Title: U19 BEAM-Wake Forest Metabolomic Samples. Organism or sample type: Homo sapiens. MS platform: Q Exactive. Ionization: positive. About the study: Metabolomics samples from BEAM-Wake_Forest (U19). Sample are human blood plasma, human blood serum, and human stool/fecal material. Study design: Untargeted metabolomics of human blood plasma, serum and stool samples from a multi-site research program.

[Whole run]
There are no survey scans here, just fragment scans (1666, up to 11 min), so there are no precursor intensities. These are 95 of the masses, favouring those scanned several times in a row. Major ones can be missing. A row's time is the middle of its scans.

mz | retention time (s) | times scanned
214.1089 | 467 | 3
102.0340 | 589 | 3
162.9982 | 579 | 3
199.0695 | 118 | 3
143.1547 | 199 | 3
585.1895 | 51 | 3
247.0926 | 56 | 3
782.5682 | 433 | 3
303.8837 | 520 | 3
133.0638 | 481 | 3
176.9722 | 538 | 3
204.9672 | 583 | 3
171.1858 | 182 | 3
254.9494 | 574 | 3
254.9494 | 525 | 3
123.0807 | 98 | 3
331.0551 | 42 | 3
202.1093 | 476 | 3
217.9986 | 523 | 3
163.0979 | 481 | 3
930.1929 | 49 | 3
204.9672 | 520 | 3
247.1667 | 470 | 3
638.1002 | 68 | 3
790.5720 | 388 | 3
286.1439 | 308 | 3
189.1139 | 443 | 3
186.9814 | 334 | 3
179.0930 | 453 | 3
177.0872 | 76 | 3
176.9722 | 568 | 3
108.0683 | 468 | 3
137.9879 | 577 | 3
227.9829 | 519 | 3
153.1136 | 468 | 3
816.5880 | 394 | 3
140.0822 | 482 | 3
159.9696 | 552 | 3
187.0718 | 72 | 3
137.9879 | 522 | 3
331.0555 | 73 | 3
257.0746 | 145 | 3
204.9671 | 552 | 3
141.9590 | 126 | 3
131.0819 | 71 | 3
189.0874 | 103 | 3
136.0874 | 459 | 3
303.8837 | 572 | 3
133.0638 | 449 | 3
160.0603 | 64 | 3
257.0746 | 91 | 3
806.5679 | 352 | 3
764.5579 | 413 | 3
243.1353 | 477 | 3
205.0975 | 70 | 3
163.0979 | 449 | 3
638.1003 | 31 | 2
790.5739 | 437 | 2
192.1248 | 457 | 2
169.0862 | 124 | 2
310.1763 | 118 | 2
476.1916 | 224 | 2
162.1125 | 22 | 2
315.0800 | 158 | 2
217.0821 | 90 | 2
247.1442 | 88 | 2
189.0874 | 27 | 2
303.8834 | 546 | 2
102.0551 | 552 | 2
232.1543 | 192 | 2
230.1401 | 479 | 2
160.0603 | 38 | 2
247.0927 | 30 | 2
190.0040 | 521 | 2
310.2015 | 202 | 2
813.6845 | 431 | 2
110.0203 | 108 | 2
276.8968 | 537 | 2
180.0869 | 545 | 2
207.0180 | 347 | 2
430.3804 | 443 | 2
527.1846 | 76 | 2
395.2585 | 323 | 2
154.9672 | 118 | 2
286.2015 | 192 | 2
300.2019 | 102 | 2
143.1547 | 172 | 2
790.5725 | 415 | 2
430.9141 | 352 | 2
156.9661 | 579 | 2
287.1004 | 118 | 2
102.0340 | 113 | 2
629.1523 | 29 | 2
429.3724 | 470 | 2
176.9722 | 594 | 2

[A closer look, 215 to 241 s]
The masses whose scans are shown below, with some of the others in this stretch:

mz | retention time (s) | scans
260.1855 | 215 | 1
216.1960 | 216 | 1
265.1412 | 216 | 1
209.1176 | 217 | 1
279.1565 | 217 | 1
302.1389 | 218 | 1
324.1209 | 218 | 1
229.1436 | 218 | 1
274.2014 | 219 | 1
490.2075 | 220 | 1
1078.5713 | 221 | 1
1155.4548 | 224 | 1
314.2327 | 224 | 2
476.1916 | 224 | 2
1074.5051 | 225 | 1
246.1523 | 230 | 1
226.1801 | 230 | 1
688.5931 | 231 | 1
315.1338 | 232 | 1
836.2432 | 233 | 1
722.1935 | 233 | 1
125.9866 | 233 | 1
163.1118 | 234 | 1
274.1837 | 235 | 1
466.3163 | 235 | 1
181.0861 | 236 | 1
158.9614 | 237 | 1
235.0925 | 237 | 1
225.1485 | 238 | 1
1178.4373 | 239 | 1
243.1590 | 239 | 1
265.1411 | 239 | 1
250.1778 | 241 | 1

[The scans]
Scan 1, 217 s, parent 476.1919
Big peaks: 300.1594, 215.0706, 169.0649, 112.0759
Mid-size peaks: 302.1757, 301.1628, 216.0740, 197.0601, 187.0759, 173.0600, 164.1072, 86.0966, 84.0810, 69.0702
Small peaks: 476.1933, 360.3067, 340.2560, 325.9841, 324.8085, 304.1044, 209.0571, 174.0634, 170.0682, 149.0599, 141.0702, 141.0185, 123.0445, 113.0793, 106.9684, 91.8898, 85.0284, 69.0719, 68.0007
Likely formula C24H29NO9 ([M+H]+, ion C24H30NO9+). Estimated probability 0.84.
Assigned peaks:
- 69.0702 C5H9+
- 84.0810 C5H10N+
- 85.0284 C4H5O2+
- 86.0966 C5H12N+
- 112.0759 C6H10NO+
- 123.0445 C7H7O2+
- 141.0185 C6H5O4+
- 141.0702 C11H9+
- 149.0599 C9H9O2+
- 164.1072 C10H14NO+
- 169.0649 C12H9O+
- 173.0600 C11H9O2+
- 187.0759 C12H11O2+
- 197.0601 C13H9O2+
- 215.0706 C13H11O3+
- 300.1594 C18H22NO3+ (C6H8O6 lost)
- 302.1757 C18H24NO3+ (C6H6O6 lost)
- 476.1933 C24H30NO9+ precursor

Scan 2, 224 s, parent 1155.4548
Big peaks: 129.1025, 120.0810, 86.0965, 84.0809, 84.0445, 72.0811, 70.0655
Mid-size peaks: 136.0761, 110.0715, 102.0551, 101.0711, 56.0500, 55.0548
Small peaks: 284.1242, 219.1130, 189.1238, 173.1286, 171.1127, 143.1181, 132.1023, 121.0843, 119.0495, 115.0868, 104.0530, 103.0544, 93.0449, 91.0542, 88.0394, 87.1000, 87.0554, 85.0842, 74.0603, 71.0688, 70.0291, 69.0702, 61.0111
Low-mass fragments fit 143.1181 C7H15N2O+, 136.0761 C8H10NO+, 132.1023 C6H14NO2+, 129.1025 C6H13N2O+, 120.0810 C8H10N+, 115.0868 C5H11N2O+, 110.0715 C5H8N3+, 102.0551 C4H8NO2+, 101.0711 C4H9N2O+, 86.0965 C5H12N+, 84.0809 C5H10N+, 84.0445 C4H6NO+, 72.0811 C4H10N+, 70.0655 C4H8N+, 56.0500 C3H6N+, 55.0548 C4H7+. Possible markers: 136.0761 (tyrosine immonium), 120.0810 (phenylalanine immonium), 110.0715 (histidine immonium).

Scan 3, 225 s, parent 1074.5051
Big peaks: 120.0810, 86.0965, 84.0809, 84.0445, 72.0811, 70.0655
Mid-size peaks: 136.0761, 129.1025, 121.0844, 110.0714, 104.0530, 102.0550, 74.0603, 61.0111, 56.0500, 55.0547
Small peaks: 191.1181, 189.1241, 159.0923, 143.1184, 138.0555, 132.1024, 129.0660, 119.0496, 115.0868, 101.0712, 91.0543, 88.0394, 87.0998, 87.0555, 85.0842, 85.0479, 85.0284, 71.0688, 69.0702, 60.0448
Low-mass fragments fit 143.1184 C7H15N2O+, 136.0761 C8H10NO+, 132.1024 C6H14NO2+, 129.1025 C6H13N2O+, 120.0810 C8H10N+, 115.0868 C5H11N2O+, 110.0714 C5H8N3+, 102.0550 C4H8NO2+, 101.0712 C4H9N2O+, 88.0394 C3H6NO2+, 87.0555 C3H7N2O+, 86.0965 C5H12N+, 84.0809 C5H10N+, 84.0445 C4H6NO+, 74.0603 C3H8NO+, 72.0811 C4H10N+, 70.0655 C4H8N+, 56.0500 C3H6N+, 55.0547 C4H7+. Possible markers: 136.0761 (tyrosine immonium), 120.0810 (phenylalanine immonium), 110.0714 (histidine immonium).

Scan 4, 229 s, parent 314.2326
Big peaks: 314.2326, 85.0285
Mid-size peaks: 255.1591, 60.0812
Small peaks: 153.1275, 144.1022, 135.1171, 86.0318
C17H32NO4, seen as [M]+: CAR 10:1. Compound class: acylcarnitine.
Assigned peaks:
- 60.0812 C3H10N+
- 85.0285 C4H5O2+
- 135.1171 C10H15+ (C7H17NO4 lost)
- 153.1275 C10H17O+ (C7H15NO3 lost)
- 255.1591 C14H23O4+ (C3H9N lost)
- 314.2326 C17H32NO4+ precursor

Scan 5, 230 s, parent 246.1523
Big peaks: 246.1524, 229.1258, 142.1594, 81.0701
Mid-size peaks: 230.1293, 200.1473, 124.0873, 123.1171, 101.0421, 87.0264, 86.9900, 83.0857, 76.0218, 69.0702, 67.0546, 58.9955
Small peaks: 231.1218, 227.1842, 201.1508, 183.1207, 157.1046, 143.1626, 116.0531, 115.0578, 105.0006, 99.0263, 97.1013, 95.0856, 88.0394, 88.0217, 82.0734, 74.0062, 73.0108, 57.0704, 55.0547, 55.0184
[M+H]+ of C12H23NO2S, probably 2-octyl-1,3-thiazolidine-4-carboxylic acid, CCCCCCCCC1NC(C(=O)O)CS1. Estimated probability 0.70. Likely class: Carboxylic acids and derivatives.
Assigned peaks:
- 55.0184 C3H3O+ (C9H21NOS lost)
- 55.0547 C4H7+ (C8H17NO2S lost)
- 57.0704 C4H9+ from *CCCC
- 58.9955 C2H3S+ (C10H21NO2 lost)
- 67.0546 C5H7+ (C7H17NO2S lost)
- 69.0702 C5H9+ (C7H15NO2S lost)
- 76.0218 C2H6NS+ (C10H18O2 lost)
- 81.0701 C6H9+ (C6H15NO2S lost)
- 83.0857 C6H11+ (C6H13NO2S lost)
- 86.9900 C3H3OS+ (C9H21NO lost)
- 87.0264 C4H7S+ (C8H17NO2 lost)
- 88.0394 C3H6NO2+ (C9H18S lost)
- 101.0421 C5H9S+ (C7H15NO2 lost)
- 105.0006 C3H5O2S+ (C9H19N lost)
- 116.0531 C5H10NS+ (C7H14O2 lost)
- 123.1171 C9H15+ (C3H9NO2S lost)
- 142.1594 C9H20N+ (C3H4O2S lost)
- 157.1046 C9H17S+ (C3H7NO2 lost)
- 183.1207 C11H19S+ (CH5NO2 lost)
- 200.1473 C11H22NS+ (CH2O2 lost)
- 229.1258 C12H21O2S+ (NH3 lost)
- 246.1524 C12H24NO2S+ precursor
Possible structures for C12H23NO2S [M+H]+ (probability):
- 2-octyl-1,3-thiazolidine-4-carboxylic acid, CCCCCCCCC1NC(C(=O)O)CS1 (70%)
- something else (30%)

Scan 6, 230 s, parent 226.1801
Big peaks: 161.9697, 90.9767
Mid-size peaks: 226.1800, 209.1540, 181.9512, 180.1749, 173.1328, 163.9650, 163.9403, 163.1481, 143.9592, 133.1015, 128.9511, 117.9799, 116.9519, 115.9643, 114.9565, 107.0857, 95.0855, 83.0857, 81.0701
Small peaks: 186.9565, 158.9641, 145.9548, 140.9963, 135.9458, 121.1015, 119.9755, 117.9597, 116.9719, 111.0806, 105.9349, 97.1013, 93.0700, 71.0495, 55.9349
Tentative composition C13H24NO2+. This scan alone may not settle the call. Much of the strong signal is not assigned to this ion.

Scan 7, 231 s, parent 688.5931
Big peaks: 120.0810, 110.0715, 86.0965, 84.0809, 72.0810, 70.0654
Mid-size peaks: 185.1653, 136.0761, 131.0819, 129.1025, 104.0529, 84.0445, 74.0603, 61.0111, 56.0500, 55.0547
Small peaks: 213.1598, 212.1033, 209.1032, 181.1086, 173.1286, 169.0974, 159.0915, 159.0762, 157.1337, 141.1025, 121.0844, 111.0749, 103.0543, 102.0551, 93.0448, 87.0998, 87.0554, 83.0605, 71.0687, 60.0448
Low-mass fragments fit 141.1025 C7H13N2O+, 136.0761 C8H10NO+, 131.0819 C5H11N2O2+, 129.1025 C6H13N2O+, 120.0810 C8H10N+, 110.0715 C5H8N3+, 102.0551 C4H8NO2+, 93.0448 C5H5N2+, 87.0554 C3H7N2O+, 86.0965 C5H12N+, 84.0809 C5H10N+, 84.0445 C4H6NO+, 83.0605 C4H7N2+, 74.0603 C3H8NO+, 72.0810 C4H10N+, 70.0654 C4H8N+, 60.0448 C2H6NO+, 56.0500 C3H6N+, 55.0547 C4H7+. Possible markers: 120.0810 (phenylalanine immonium), 110.0715 (histidine immonium), 86.0965 (leucine or isoleucine immonium).

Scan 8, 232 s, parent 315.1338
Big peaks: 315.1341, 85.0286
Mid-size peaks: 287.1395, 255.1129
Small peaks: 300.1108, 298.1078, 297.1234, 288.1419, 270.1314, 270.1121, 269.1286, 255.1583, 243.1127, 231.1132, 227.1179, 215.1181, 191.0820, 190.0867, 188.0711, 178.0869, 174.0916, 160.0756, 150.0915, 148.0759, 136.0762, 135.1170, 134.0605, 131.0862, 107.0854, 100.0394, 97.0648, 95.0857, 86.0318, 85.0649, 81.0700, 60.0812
Likely formula C17H18N2O4 ([M+H]+, ion C17H19N2O4+). Estimated probability 0.76.
Assigned peaks:
- 60.0812 C3H10N+
- 81.0700 C6H9+
- 85.0286 C4H5O2+
- 85.0649 C5H9O+
- 95.0857 C7H11+
- 97.0648 C6H9O+
- 100.0394 C4H6NO2+
- 107.0854 C8H11+
- 131.0862 C10H11+ (C7H8N2O4 lost)
- 134.0605 C8H8NO+ (C9H11NO3 lost)
- 135.1170 C10H15+ (C7H4N2O4 lost)
- 136.0762 C8H10NO+ (C9H9NO3 lost)
- 148.0759 C9H10NO+ (C8H9NO3 lost)
- 150.0915 C9H12NO+ (C8H7NO3 lost)
- 160.0756 C10H10NO+ (C7H9NO3 lost)
- 174.0916 C11H12NO+ (C6H7NO3 lost)
- 178.0869 C10H12NO2+ (C7H7NO2 lost)
- 188.0711 C11H10NO2+ (C6H9NO2 lost)
- 190.0867 C11H12NO2+ (C6H7NO2 lost)
- 191.0820 C10H11N2O2+ (C7H8O2 lost)
- 215.1181 C13H15N2O+ (C4H4O3 lost)
- 227.1179 C14H15N2O+ (C3H4O3 lost)
- 231.1132 C13H15N2O2+ (C4H4O2 lost)
- 243.1127 C14H15N2O2+ (C3H4O2 lost)
- 255.1129 C15H15N2O2+ (C2H4O2 lost)
- 269.1286 C16H17N2O2+ (CH2O2 lost)
- 270.1121 C16H16NO3+ (CH3NO lost)
- 287.1395 C16H19N2O3+ (CO lost)
- 297.1234 C17H17N2O3+ (H2O lost)
- 298.1078 C17H16NO4+ (NH3 lost)
- 300.1108 C16H16N2O4+•
- 315.1341 C17H19N2O4+ precursor
Possible structures (probability):
- Cc1cc(C)c(N2C(=O)CCC2=O)c(C)c1N1C(=O)CCC1=O as [M+H]+ (6%)
- C=CC1=C(C)C(=O)NC1=Cc1[nH]c(C=O)c(CCC(=O)O)c1C as [M+H]+ (5%)
- C=CC1=C(C)C(=Cc2[nH]c(C=O)c(CCC(=O)O)c2C)NC1=O as [M+H]+ (4%)
- CC=CC=CC(O)=C1C(=O)C2(C)C(=O)C(C)(O)C1C1NC(=O)NC12 as [M+H-H2O]+ (3%)
- something else (82%)

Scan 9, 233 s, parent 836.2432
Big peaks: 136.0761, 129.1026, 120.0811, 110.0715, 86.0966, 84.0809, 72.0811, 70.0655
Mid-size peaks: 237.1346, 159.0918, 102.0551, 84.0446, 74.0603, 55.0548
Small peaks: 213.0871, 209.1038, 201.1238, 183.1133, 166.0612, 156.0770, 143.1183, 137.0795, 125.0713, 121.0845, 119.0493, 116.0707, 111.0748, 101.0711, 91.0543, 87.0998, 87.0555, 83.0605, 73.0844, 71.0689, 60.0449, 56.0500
Low-mass fragments fit 159.0918 C10H11N2+, 156.0770 C6H10N3O2+, 136.0761 C8H10NO+, 129.1026 C6H13N2O+, 120.0811 C8H10N+, 110.0715 C5H8N3+, 102.0551 C4H8NO2+, 101.0711 C4H9N2O+, 87.0555 C3H7N2O+, 86.0966 C5H12N+, 84.0809 C5H10N+, 84.0446 C4H6NO+, 74.0603 C3H8NO+, 72.0811 C4H10N+, 70.0655 C4H8N+, 60.0449 C2H6NO+, 56.0500 C3H6N+, 55.0548 C4H7+. Possible markers: 136.0761 (tyrosine immonium), 120.0811 (phenylalanine immonium), 110.0715 (histidine immonium).

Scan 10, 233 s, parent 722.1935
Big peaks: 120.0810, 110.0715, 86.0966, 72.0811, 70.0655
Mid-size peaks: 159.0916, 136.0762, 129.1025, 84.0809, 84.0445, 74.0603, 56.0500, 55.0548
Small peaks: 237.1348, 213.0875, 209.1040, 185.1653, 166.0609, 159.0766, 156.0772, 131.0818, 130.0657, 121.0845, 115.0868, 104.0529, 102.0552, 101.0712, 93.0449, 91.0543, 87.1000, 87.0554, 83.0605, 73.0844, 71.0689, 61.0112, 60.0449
Low-mass fragments fit 166.0609 C7H8N3O2+, 159.0916 C10H11N2+, 136.0762 C8H10NO+, 131.0818 C5H11N2O2+, 129.1025 C6H13N2O+, 120.0810 C8H10N+, 110.0715 C5H8N3+, 102.0552 C4H8NO2+, 86.0966 C5H12N+, 84.0809 C5H10N+, 84.0445 C4H6NO+, 74.0603 C3H8NO+, 72.0811 C4H10N+, 70.0655 C4H8N+, 60.0449 C2H6NO+, 56.0500 C3H6N+, 55.0548 C4H7+. Possible markers: 136.0762 (tyrosine immonium), 120.0810 (phenylalanine immonium), 110.0715 (histidine immonium).

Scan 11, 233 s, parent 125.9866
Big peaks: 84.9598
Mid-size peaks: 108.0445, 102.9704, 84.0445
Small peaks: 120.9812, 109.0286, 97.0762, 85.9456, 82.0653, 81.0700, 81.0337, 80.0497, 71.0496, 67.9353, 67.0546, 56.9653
Reads as calcium adduct ion (CaC3H4NO2+). Estimated probability 0.65.

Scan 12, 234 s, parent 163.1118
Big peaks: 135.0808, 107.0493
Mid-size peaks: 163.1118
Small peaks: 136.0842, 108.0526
Composition C11H15O+; not identified further. Estimated probability 1.00.
Assigned peaks:
- 107.0493 C7H7O+ (C4H8 lost)
- 135.0808 C9H11O+ (C2H4 lost)
- 163.1118 C11H15O+ precursor
Possible structures for C11H16O2 [M+H-H2O]+ (probability):
- 1-(4-ethoxyphenyl)propan-1-ol, CCOc1ccc(C(O)CC)cc1 (18%)
- something else (82%)

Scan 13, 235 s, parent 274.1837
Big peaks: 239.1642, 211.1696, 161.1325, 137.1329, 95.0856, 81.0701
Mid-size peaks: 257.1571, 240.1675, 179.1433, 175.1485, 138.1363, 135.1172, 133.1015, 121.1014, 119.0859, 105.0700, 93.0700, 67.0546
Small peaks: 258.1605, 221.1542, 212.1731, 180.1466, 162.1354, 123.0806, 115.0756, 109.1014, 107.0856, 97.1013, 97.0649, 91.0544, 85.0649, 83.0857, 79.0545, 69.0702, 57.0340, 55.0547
Composition C14H28NO2S+; not identified further. Estimated probability 0.96.
Assigned peaks:
- 55.0547 C4H7+
- 57.0340 C3H5O+
- 67.0546 C5H7+
- 69.0702 C5H9+
- 81.0701 C6H9+ (C8H19NO2S lost)
- 83.0857 C6H11+ (C8H17NO2S lost)
- 91.0544 C7H7+
- 93.0700 C7H9+
- 95.0856 C7H11+ (C7H17NO2S lost)
- 97.1013 C7H13+ (C7H15NO2S lost)
- 105.0700 C8H9+
- 107.0856 C8H11+
- 109.1014 C8H13+ (C6H15NO2S lost)
- 115.0756 C6H11O2+ (C8H17NS lost)
- 119.0859 C9H11+
- 121.1014 C9H13+
- 123.0806 C8H11O+
- 133.1015 C10H13+
- 135.1172 C10H15+
- 137.1329 C10H17+ (C4H11NO2S lost)
- 161.1325 C12H17+
- 175.1485 C13H19+
- 179.1433 C12H19O+
- 211.1696 C13H23O2+ (CH5NS lost)
- 257.1571 C14H25O2S+ (NH3 lost)

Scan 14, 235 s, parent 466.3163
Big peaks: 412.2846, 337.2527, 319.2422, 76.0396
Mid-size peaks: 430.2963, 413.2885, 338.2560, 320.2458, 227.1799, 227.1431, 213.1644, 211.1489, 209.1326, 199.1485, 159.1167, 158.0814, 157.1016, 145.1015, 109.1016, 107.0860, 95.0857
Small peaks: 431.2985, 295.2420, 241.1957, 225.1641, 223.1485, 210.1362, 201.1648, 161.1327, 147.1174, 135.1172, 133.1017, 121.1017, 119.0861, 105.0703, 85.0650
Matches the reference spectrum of glycocholic acid. Formula C26H43NO6, ion [M+H]+, structure CC(CCC(O)=NCC(=O)O)C1CCC2C3C(O)CC4CC(O)CCC4(C)C3CC(O)C12C.
Assigned peaks:
- 76.0396 C2H6NO2+
- 85.0650 C5H9O+
- 95.0857 C7H11+
- 105.0703 C8H9+
- 107.0860 C8H11+
- 109.1016 C8H13+
- 119.0861 C9H11+
- 121.1017 C9H13+
- 133.1017 C10H13+
- 135.1172 C10H15+
- 145.1015 C11H13+
- 147.1174 C11H15+
- 157.1016 C12H13+
- 158.0814 C7H12NO3+ from *C(C)CCC(O)=NCC(=O)O
- 159.1167 C12H15+
- 161.1327 C12H17+
- 199.1485 C15H19+
- 201.1648 C15H21+
- 209.1326 C16H17+
- 211.1489 C16H19+
- 213.1644 C16H21+
- 223.1485 C17H19+
- 225.1641 C17H21+
- 227.1431 C16H19O+
- 227.1799 C17H23+
- 241.1957 C18H25+
- 319.2422 C24H31+
- 337.2527 C24H33O+
- 412.2846 C26H38NO3+ (3 H2O lost)
- 430.2963 C26H40NO4+ (2 H2O lost)

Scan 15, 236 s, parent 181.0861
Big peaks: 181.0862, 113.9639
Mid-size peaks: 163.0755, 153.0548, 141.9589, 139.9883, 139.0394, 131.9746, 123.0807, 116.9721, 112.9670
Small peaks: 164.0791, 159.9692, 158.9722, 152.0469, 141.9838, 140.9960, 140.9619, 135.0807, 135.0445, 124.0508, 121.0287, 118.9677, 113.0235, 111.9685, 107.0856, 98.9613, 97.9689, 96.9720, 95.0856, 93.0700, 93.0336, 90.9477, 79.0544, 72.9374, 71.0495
Likely formula C10H12O3 ([M+H]+, ion C10H13O3+).

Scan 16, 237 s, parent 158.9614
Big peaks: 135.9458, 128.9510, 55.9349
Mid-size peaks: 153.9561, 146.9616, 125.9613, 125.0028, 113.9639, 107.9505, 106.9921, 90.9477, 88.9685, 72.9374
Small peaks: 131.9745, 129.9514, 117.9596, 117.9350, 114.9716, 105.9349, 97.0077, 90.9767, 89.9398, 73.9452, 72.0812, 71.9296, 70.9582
Likely salt cluster ion. Estimated probability 0.80.

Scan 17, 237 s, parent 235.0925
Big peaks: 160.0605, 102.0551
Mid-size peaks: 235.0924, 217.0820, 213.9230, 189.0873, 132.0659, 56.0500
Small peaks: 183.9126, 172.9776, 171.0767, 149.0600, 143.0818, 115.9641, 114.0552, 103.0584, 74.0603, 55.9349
Tentatively Ethylenediaminetriacetic acid, O=C(O)CNCCN(CC(=O)O)CC(=O)O (C8H14N2O6, [M+H]+). Estimated probability 0.70. Likely class: Carboxylic acids and derivatives.
Assigned peaks:
- 56.0500 C3H6N+ (C5H9NO6 lost)
- 102.0551 C4H8NO2+ (C4H7NO4 lost)
- 132.0659 C5H10NO3+ (C3H5NO3 lost)
- 160.0605 C6H10NO4+ (C2H5NO2 lost)
- 189.0873 C7H13N2O4+ (CH2O2 lost)
- 217.0820 C8H13N2O5+ (H2O lost)
- 235.0924 C8H15N2O6+ precursor
Possible structures for C8H14N2O6 [M+H]+ (probability):
- Ethylenediaminetriacetic acid, O=C(O)CNCCN(CC(=O)O)CC(=O)O (70%)
- something else (30%)

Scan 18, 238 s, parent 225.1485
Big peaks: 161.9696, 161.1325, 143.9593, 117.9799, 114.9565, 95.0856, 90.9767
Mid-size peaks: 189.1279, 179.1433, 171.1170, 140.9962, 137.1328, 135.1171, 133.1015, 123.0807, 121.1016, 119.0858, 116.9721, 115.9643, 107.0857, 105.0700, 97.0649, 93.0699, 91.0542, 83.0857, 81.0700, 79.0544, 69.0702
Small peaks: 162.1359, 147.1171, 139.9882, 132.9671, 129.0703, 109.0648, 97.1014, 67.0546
Composition C13H21O3+; not identified further. Much of the strong signal is not assigned to this ion.

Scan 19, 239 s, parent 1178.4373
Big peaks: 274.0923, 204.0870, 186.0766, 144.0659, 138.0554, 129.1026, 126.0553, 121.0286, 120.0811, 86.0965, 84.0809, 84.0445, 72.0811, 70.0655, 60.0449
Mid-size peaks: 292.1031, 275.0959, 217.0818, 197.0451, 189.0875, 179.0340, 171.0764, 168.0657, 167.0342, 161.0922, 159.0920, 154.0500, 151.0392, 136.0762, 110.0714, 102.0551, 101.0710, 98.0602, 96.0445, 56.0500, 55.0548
Low-mass fragments fit 171.0764 C7H11N2O3+, 168.0657 C8H10NO3+, 161.0922 C6H13N2O3+, 159.0920 C10H11N2+, 154.0500 C7H8NO3+, 144.0659 C6H10NO3+, 138.0554 C7H8NO2+, 136.0762 C8H10NO+, 129.1026 C6H13N2O+, 126.0553 C6H8NO2+, 120.0811 C8H10N+, 110.0714 C5H8N3+, 102.0551 C4H8NO2+, 101.0710 C4H9N2O+, 98.0602 C5H8NO+, 96.0445 C5H6NO+, 86.0965 C5H12N+, 84.0809 C5H10N+, 84.0445 C4H6NO+, 72.0811 C4H10N+, 70.0655 C4H8N+, 60.0449 C2H6NO+, 56.0500 C3H6N+, 55.0548 C4H7+. Possible markers: 136.0762 (tyrosine immonium), 120.0811 (phenylalanine immonium), 110.0714 (histidine immonium).

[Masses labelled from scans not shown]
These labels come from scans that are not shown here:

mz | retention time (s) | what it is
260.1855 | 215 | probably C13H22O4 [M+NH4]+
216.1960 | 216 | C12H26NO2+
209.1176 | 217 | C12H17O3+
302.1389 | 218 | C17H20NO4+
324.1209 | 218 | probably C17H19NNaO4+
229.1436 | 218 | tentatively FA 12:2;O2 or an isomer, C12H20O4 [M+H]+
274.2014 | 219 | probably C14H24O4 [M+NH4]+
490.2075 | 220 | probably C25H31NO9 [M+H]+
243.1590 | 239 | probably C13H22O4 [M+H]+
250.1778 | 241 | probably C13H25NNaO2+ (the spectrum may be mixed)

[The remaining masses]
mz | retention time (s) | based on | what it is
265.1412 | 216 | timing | probably [M+Na]+ of the molecule that gives 260.1855 (C13H22O4)
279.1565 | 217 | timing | probably [M+Na]+ of the molecule that gives 274.2014 (C14H24O4)
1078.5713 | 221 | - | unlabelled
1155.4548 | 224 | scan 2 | unlabelled
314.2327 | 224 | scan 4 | putatively CAR 10:1, C17H32NO4 [M]+
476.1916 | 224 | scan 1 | probably C24H29NO9 [M+H]+
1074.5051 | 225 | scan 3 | unlabelled
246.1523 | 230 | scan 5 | likely 2-octyl-1,3-thiazolidine-4-carboxylic acid, C12H23NO2S [M+H]+
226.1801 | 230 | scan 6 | tentatively C13H24NO2+ (the spectrum may be mixed)
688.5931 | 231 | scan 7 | unlabelled
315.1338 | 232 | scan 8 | probably C17H18N2O4 [M+H]+
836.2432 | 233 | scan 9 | unlabelled
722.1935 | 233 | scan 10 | unlabelled
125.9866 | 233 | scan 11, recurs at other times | probably a calcium adduct ion (perhaps background, or a peak's tail)
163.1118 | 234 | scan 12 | C11H15O+
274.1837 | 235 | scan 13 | C14H28NO2S+
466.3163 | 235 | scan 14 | putatively glycocholic acid, C26H43NO6 [M+H]+
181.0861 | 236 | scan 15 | probably C10H12O3 [M+H]+
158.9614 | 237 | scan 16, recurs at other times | probably a salt cluster ion (perhaps background, or a peak's tail)
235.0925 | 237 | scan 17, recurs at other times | tentatively Ethylenediaminetriacetic acid, C8H14N2O6 [M+H]+ (perhaps background, or a peak's tail)
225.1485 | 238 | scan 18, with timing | probably [M+H-H2O]+ of the molecule that gives 243.1590 (C13H22O4)
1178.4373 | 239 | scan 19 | unlabelled
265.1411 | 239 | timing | probably [M+Na]+ of the molecule that gives 243.1590 (C13H22O4)

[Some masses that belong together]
- At 215 s, 2 masses probably come from one molecule, C13H22O4: 260.1855 [M+NH4]+ and 265.1412 [M+Na]+.
- At 219 s, 2 masses probably come from one molecule, C14H24O4: 274.2014 [M+NH4]+ and 279.1565 [M+Na]+.
- At 239 s, 3 masses probably come from one molecule, C13H22O4: 243.1590 [M+H]+, 265.1411 [M+Na]+ and 225.1485 [M+H-H2O]+.